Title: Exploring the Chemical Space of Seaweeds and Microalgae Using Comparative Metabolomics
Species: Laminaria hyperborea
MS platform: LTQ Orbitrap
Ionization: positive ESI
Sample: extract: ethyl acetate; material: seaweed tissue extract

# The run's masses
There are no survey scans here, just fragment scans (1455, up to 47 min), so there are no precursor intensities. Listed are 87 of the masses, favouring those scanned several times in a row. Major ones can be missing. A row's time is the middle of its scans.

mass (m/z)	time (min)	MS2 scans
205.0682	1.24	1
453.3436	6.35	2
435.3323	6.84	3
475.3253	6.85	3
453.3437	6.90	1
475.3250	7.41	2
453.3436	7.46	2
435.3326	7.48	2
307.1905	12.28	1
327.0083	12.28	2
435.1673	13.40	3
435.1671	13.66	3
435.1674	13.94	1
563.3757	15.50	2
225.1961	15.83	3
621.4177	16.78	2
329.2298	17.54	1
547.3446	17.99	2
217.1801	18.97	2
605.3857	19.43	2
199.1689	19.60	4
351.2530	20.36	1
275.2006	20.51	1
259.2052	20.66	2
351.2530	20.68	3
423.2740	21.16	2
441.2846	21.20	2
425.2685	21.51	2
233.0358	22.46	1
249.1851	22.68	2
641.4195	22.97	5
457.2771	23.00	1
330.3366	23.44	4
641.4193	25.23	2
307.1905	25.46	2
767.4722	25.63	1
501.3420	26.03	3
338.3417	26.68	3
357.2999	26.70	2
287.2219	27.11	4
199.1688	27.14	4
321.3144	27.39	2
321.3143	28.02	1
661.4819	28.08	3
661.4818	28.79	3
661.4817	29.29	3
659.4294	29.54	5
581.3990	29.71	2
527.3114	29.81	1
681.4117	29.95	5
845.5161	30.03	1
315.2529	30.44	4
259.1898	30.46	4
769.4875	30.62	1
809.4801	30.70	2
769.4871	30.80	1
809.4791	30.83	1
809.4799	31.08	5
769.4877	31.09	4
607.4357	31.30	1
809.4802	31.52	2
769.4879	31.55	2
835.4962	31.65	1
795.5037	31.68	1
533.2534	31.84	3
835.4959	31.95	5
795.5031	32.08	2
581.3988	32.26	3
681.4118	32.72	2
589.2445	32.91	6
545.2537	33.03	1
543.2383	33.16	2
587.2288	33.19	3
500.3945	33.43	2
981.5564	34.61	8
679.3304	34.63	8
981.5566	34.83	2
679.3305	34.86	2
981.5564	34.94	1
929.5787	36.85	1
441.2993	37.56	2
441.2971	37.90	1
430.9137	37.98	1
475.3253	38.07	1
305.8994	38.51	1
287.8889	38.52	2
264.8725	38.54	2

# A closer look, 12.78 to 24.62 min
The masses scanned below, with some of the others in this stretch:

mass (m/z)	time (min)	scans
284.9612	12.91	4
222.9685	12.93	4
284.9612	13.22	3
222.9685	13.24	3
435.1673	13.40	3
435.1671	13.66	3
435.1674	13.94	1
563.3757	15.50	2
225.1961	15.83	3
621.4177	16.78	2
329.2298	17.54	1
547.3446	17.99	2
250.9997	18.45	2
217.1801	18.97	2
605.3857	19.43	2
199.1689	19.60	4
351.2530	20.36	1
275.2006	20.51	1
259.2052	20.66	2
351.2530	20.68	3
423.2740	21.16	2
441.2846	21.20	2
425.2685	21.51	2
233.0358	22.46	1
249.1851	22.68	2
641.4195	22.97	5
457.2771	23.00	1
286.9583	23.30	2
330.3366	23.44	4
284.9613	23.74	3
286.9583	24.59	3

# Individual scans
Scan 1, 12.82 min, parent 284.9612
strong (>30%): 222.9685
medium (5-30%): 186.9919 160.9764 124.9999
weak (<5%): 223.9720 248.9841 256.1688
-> Putatively Tris(2-chloroethyl) phosphate (C6H12Cl3O4P, [M+H]+): O=P(OCCCl)(OCCCl)OCCCl. Belongs to Organic phosphoric acids and derivatives.
Peak assignments:
- m/z 248.9841 C6H12Cl2O4P+ loss of HCl

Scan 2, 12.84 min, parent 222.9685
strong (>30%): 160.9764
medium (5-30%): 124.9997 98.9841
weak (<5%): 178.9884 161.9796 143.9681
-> Composition C4H10Cl2O4P+; not identified further. May be an in-source fragment. Estimated probability 0.95.

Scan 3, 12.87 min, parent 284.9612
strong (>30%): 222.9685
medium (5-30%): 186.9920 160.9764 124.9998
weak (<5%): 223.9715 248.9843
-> Putatively Tris(2-chloroethyl) phosphate (C6H12Cl3O4P, [M+H]+): O=P(OCCCl)(OCCCl)OCCCl.
Peak assignments:
- m/z 248.9843 C6H12Cl2O4P+ loss of HCl

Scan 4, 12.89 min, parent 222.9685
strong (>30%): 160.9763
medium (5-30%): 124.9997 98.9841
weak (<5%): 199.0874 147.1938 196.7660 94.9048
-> Composition C4H10Cl2O4P+; not identified further. May be an in-source fragment. Estimated probability 0.95.

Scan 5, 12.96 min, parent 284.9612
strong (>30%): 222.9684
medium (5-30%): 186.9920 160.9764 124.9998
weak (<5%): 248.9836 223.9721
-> [M+H]+, C6H12Cl3O4P, O=P(OCCCl)(OCCCl)OCCCl, Tris(2-chloroethyl) phosphate [level 2]. Belongs to Organic acids and derivatives > Organic phosphoric acids and derivatives.
Peak assignments:
- m/z 248.9836 C6H12Cl2O4P+ loss of HCl

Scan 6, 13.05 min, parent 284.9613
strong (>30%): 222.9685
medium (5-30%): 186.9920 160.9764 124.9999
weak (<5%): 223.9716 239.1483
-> Tris(2-chloroethyl) phosphate, C6H12Cl3O4P, [M+H]+, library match (level 2). SMILES O=P(OCCCl)(OCCCl)OCCCl

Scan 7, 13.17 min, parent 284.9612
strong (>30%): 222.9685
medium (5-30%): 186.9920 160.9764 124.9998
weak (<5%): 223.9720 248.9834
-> [M+H]+, C6H12Cl3O4P, O=P(OCCCl)(OCCCl)OCCCl, Tris(2-chloroethyl) phosphate [level 2]. Class: Organic acids and derivatives > Organic phosphoric acids and derivatives.

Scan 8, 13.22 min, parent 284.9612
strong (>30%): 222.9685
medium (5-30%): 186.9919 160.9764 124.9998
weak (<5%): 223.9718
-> Tris(2-chloroethyl) phosphate, C6H12Cl3O4P, [M+H]+, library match (level 2). SMILES O=P(OCCCl)(OCCCl)OCCCl

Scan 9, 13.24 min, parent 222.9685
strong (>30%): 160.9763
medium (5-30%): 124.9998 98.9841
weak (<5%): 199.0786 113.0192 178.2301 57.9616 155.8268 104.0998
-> Composition C4H10Cl2O4P+; not identified further. May be an in-source fragment. Estimated probability 0.95.

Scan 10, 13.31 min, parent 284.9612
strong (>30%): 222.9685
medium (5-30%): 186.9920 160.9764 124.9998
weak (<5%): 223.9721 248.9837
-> Tris(2-chloroethyl) phosphate, C6H12Cl3O4P, [M+H]+, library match (level 2). SMILES O=P(OCCCl)(OCCCl)OCCCl. Belongs to Organic acids and derivatives > Organic phosphoric acids and derivatives.
Peak assignments:
- m/z 248.9837 C6H12Cl2O4P+ loss of HCl

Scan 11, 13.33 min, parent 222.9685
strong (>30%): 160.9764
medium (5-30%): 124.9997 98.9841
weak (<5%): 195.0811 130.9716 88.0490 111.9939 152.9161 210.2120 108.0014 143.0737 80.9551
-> Composition C4H10Cl2O4P+; not identified further. May be an in-source fragment. Estimated probability 0.95.

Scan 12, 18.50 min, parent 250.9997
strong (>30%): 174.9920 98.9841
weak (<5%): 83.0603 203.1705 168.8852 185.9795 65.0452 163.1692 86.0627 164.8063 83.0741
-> Composition C6H14Cl2O4P+; not identified further. May be an in-source fragment. Estimated probability 0.97.

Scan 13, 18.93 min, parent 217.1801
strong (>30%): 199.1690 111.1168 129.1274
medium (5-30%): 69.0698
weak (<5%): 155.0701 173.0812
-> Ion C12H25O3+, likely [M+H]+ of C12H24O3; structure open. Estimated probability 0.99.
Candidates for C12H24O3 [M+H]+, with the chance of each:
- 10% CC(C)C(=O)OCC(C)(C)C(O)C(C)C
- 3% 3-hydroxy-2,4,4-trimethylpentyl 2-methylpropanoate, CC(C)C(=O)OCC(C)C(O)C(C)(C)C
- 87% something else
Peak assignments:
- m/z 199.1690 C12H23O2+ loss of H2O
- m/z 129.1274 C8H17O+ loss of C4H8O2
- m/z 111.1168 C8H15+ loss of C4H10O3
- m/z 69.0698 C5H9+ loss of C7H16O3

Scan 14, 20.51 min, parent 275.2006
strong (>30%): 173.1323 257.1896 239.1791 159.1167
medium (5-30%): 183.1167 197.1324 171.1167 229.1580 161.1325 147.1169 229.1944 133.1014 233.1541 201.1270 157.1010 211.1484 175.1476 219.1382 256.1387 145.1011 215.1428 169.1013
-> Composition C18H27O2+; not identified further. Estimated probability 1.00.
Peak assignments:
- m/z 257.1896 C18H25O+ loss of H2O
- m/z 239.1791 C18H23+ loss of 2 H2O
- m/z 233.1541 C15H21O2+ loss of C3H6
- m/z 229.1944 C17H25+ loss of CH2O2
- m/z 229.1580 C16H21O+ loss of C2H6O
- m/z 219.1382 C14H19O2+ loss of C4H8
- m/z 215.1428 C15H19O+ loss of C3H8O
- m/z 211.1484 C16H19+
- m/z 201.1270 C14H17O+ loss of C4H10O
- m/z 197.1324 C15H17+
- m/z 175.1476 C13H19+ loss of C5H8O2
- m/z 173.1323 C13H17+ loss of C5H10O2
- m/z 171.1167 C13H15+ loss of C5H12O2
- m/z 161.1325 C12H17+ loss of C6H10O2
- m/z 159.1167 C12H15+ loss of C6H12O2
- m/z 157.1010 C12H13+ loss of C6H14O2
- m/z 147.1169 C11H15+ loss of C7H12O2
- m/z 145.1011 C11H13+ loss of C7H14O2
- m/z 133.1014 C10H13+ loss of C8H14O2

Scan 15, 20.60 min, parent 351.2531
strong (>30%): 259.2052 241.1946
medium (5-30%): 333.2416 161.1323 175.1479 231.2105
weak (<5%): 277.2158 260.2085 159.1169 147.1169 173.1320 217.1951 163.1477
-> Composition C21H35O4+; not identified further. Estimated probability 1.00.
Peak assignments:
- m/z 333.2416 C21H33O3+ loss of H2O
- m/z 277.2158 C18H29O2+ loss of C3H6O2
- m/z 259.2052 C18H27O+ loss of C3H8O3
- m/z 241.1946 C18H25+
- m/z 231.2105 C17H27+ loss of C4H8O4
- m/z 175.1479 C13H19+ loss of C8H16O4
- m/z 161.1323 C12H17+ loss of C9H18O4

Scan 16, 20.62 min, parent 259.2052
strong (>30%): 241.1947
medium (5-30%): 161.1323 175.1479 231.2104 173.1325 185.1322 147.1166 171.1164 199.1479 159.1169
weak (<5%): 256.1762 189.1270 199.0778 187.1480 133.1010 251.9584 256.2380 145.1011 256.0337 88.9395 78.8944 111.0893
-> Composition C18H27O+; not identified further. May be an in-source fragment. Estimated probability 0.99.
Peak assignments:
- m/z 241.1947 C18H25+ loss of H2O
- m/z 231.2104 C17H27+ loss of CO
- m/z 199.1479 C15H19+ loss of C3H8O
- m/z 185.1322 C14H17+ loss of C4H10O
- m/z 175.1479 C13H19+ loss of C5H8O
- m/z 173.1325 C13H17+ loss of C5H10O
- m/z 171.1164 C13H15+ loss of C5H12O
- m/z 161.1323 C12H17+ loss of C6H10O
- m/z 159.1169 C12H15+ loss of C6H12O
- m/z 147.1166 C11H15+ loss of C7H12O

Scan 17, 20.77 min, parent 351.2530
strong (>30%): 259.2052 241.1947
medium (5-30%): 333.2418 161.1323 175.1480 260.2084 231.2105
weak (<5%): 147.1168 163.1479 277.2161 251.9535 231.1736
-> Composition C21H35O4+; not identified further. Estimated probability 1.00.
Peak assignments:
- m/z 333.2418 C21H33O3+ loss of H2O
- m/z 259.2052 C18H27O+ loss of C3H8O3
- m/z 241.1947 C18H25+
- m/z 231.2105 C17H27+ loss of C4H8O4
- m/z 175.1480 C13H19+ loss of C8H16O4
- m/z 161.1323 C12H17+ loss of C9H18O4

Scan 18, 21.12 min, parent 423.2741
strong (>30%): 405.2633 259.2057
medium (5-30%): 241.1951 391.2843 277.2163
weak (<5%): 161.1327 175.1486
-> Best ion formula, uncertain: C24H39O6+. Estimated probability 0.86.
Peak assignments:
- m/z 405.2633 C24H37O5+ loss of H2O
- m/z 277.2163 C18H29O2+ loss of C6H10O4
- m/z 259.2057 C18H27O+ loss of C6H12O5
- m/z 241.1951 C18H25+ loss of C6H14O6

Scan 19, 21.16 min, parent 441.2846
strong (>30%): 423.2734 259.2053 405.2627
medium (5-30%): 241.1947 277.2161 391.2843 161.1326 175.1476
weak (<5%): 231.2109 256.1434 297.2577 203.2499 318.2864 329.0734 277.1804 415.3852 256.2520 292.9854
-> Composition C24H41O7+; not identified further. Estimated probability 0.98. Likely class: Fatty Acyls.
Peak assignments:
- m/z 423.2734 C24H39O6+ loss of H2O
- m/z 405.2627 C24H37O5+ loss of 2 H2O
- m/z 277.2161 C18H29O2+ loss of C6H12O5
- m/z 259.2053 C18H27O+ loss of C6H14O6
- m/z 241.1947 C18H25+
- m/z 231.2109 C17H27+
- m/z 175.1476 C13H19+
- m/z 161.1326 C12H17+

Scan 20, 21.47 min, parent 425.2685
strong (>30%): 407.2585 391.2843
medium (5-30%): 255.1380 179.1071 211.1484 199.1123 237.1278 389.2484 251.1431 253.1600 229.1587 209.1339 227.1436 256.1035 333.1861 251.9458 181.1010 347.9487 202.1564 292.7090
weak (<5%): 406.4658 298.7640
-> Composition C27H37O4+; not identified further. Estimated probability 0.99.
Peak assignments:
- m/z 407.2585 C27H35O3+ loss of H2O
- m/z 389.2484 C27H33O2+ loss of 2 H2O
- m/z 255.1380 C17H19O2+ loss of C10H18O2
- m/z 251.1431 C18H19O+ loss of C9H18O3
- m/z 237.1278 C17H17O+ loss of C10H20O3
- m/z 229.1587 C16H21O+ loss of C11H16O3
- m/z 227.1436 C16H19O+ loss of C11H18O3
- m/z 211.1484 C16H19+
- m/z 199.1123 C14H15O+
- m/z 181.1010 C14H13+
- m/z 179.1071 C11H15O2+

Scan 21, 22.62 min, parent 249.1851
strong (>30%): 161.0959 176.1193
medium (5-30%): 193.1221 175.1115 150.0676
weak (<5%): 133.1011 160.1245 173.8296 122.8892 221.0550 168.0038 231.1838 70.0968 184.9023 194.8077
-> Composition C16H25O2+; not identified further. Estimated probability 0.96.
Peak assignments:
- m/z 193.1221 C12H17O2+ loss of C4H8
- m/z 176.1193 C12H16O+•
- m/z 175.1115 C12H15O+ loss of C4H10O
- m/z 161.0959 C11H13O+ loss of C5H12O

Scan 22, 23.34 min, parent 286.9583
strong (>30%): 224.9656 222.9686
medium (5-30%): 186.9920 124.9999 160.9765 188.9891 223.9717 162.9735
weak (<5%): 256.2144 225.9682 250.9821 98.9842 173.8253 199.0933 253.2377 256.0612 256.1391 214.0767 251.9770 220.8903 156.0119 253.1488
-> Likely inorganic or metal-containing ion. Estimated probability 0.80.

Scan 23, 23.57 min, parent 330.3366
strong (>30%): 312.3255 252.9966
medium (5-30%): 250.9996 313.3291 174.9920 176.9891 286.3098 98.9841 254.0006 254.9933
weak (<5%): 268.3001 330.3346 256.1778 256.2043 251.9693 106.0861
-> Best ion formula, uncertain: C20H44NO2+. Some main peaks are unassigned, so the spectrum may be mixed.

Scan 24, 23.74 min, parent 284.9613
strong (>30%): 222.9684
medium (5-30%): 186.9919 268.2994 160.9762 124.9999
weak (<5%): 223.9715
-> [M+H]+ of C6H12Cl3O4P; best candidate, uncertain: Tris(2-chloroethyl) phosphate, O=P(OCCCl)(OCCCl)OCCCl. This scan alone may not settle the call. Estimated probability 0.54.
Candidates for C6H12Cl3O4P [M+H]+, with the chance of each:
- 54% Tris(2-chloroethyl) phosphate, O=P(OCCCl)(OCCCl)OCCCl
- 9% tris(1-chloroethyl) phosphate, CC(Cl)OP(=O)(OC(C)Cl)OC(C)Cl
- 37% something else

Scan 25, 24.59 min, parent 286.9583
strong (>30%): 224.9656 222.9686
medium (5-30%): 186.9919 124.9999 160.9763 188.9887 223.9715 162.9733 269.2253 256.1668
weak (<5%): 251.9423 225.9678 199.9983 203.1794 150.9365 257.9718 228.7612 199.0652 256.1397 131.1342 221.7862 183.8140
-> Best ion formula, uncertain: C6H13Cl3O4P+. What was isolated is the M+2 isotope of that ion. Estimated probability 0.86.

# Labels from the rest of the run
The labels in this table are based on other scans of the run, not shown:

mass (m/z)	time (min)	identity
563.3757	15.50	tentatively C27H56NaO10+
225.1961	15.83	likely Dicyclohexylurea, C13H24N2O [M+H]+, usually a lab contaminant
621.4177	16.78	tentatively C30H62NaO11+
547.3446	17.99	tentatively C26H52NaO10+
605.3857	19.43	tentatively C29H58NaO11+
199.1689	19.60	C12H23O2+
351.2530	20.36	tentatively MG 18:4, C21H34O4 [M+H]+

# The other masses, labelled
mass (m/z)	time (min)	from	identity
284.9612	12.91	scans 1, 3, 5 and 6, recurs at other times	putatively Tris(2-chloroethyl) phosphate, C6H12Cl3O4P [M+H]+, usually a lab contaminant (perhaps background, or a peak's tail)
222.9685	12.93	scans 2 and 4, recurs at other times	probably C4H10Cl2O4P+ (perhaps background, or a peak's tail)
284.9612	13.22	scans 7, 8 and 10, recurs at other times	putatively Tris(2-chloroethyl) phosphate, C6H12Cl3O4P [M+H]+, usually a lab contaminant (perhaps background, or a peak's tail)
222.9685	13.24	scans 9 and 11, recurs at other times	probably C4H10Cl2O4P+ (perhaps background, or a peak's tail)
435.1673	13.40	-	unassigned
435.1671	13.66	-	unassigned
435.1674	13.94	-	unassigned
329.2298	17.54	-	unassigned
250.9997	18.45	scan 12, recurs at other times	probably C6H14Cl2O4P+ (perhaps background, or a peak's tail)
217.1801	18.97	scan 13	probably C12H24O3 [M+H]+
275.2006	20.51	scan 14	C18H27O2+
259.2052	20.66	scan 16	C18H27O+
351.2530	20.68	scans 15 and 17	C21H35O4+
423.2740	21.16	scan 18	tentatively C24H39O6+
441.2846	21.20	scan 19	C24H41O7+
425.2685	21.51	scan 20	C27H37O4+
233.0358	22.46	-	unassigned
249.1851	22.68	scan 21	C16H25O2+
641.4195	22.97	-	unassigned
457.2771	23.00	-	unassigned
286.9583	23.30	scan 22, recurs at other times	probably an inorganic or metal-containing ion (perhaps background, or a peak's tail)
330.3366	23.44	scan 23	tentatively C20H44NO2+ (the spectrum may be mixed)
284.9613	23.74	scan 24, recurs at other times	tentatively Tris(2-chloroethyl) phosphate, C6H12Cl3O4P [M+H]+, usually a lab contaminant (perhaps background, or a peak's tail)
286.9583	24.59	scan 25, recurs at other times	perhaps an isotope peak of C6H13Cl3O4P+ (perhaps background, or a peak's tail)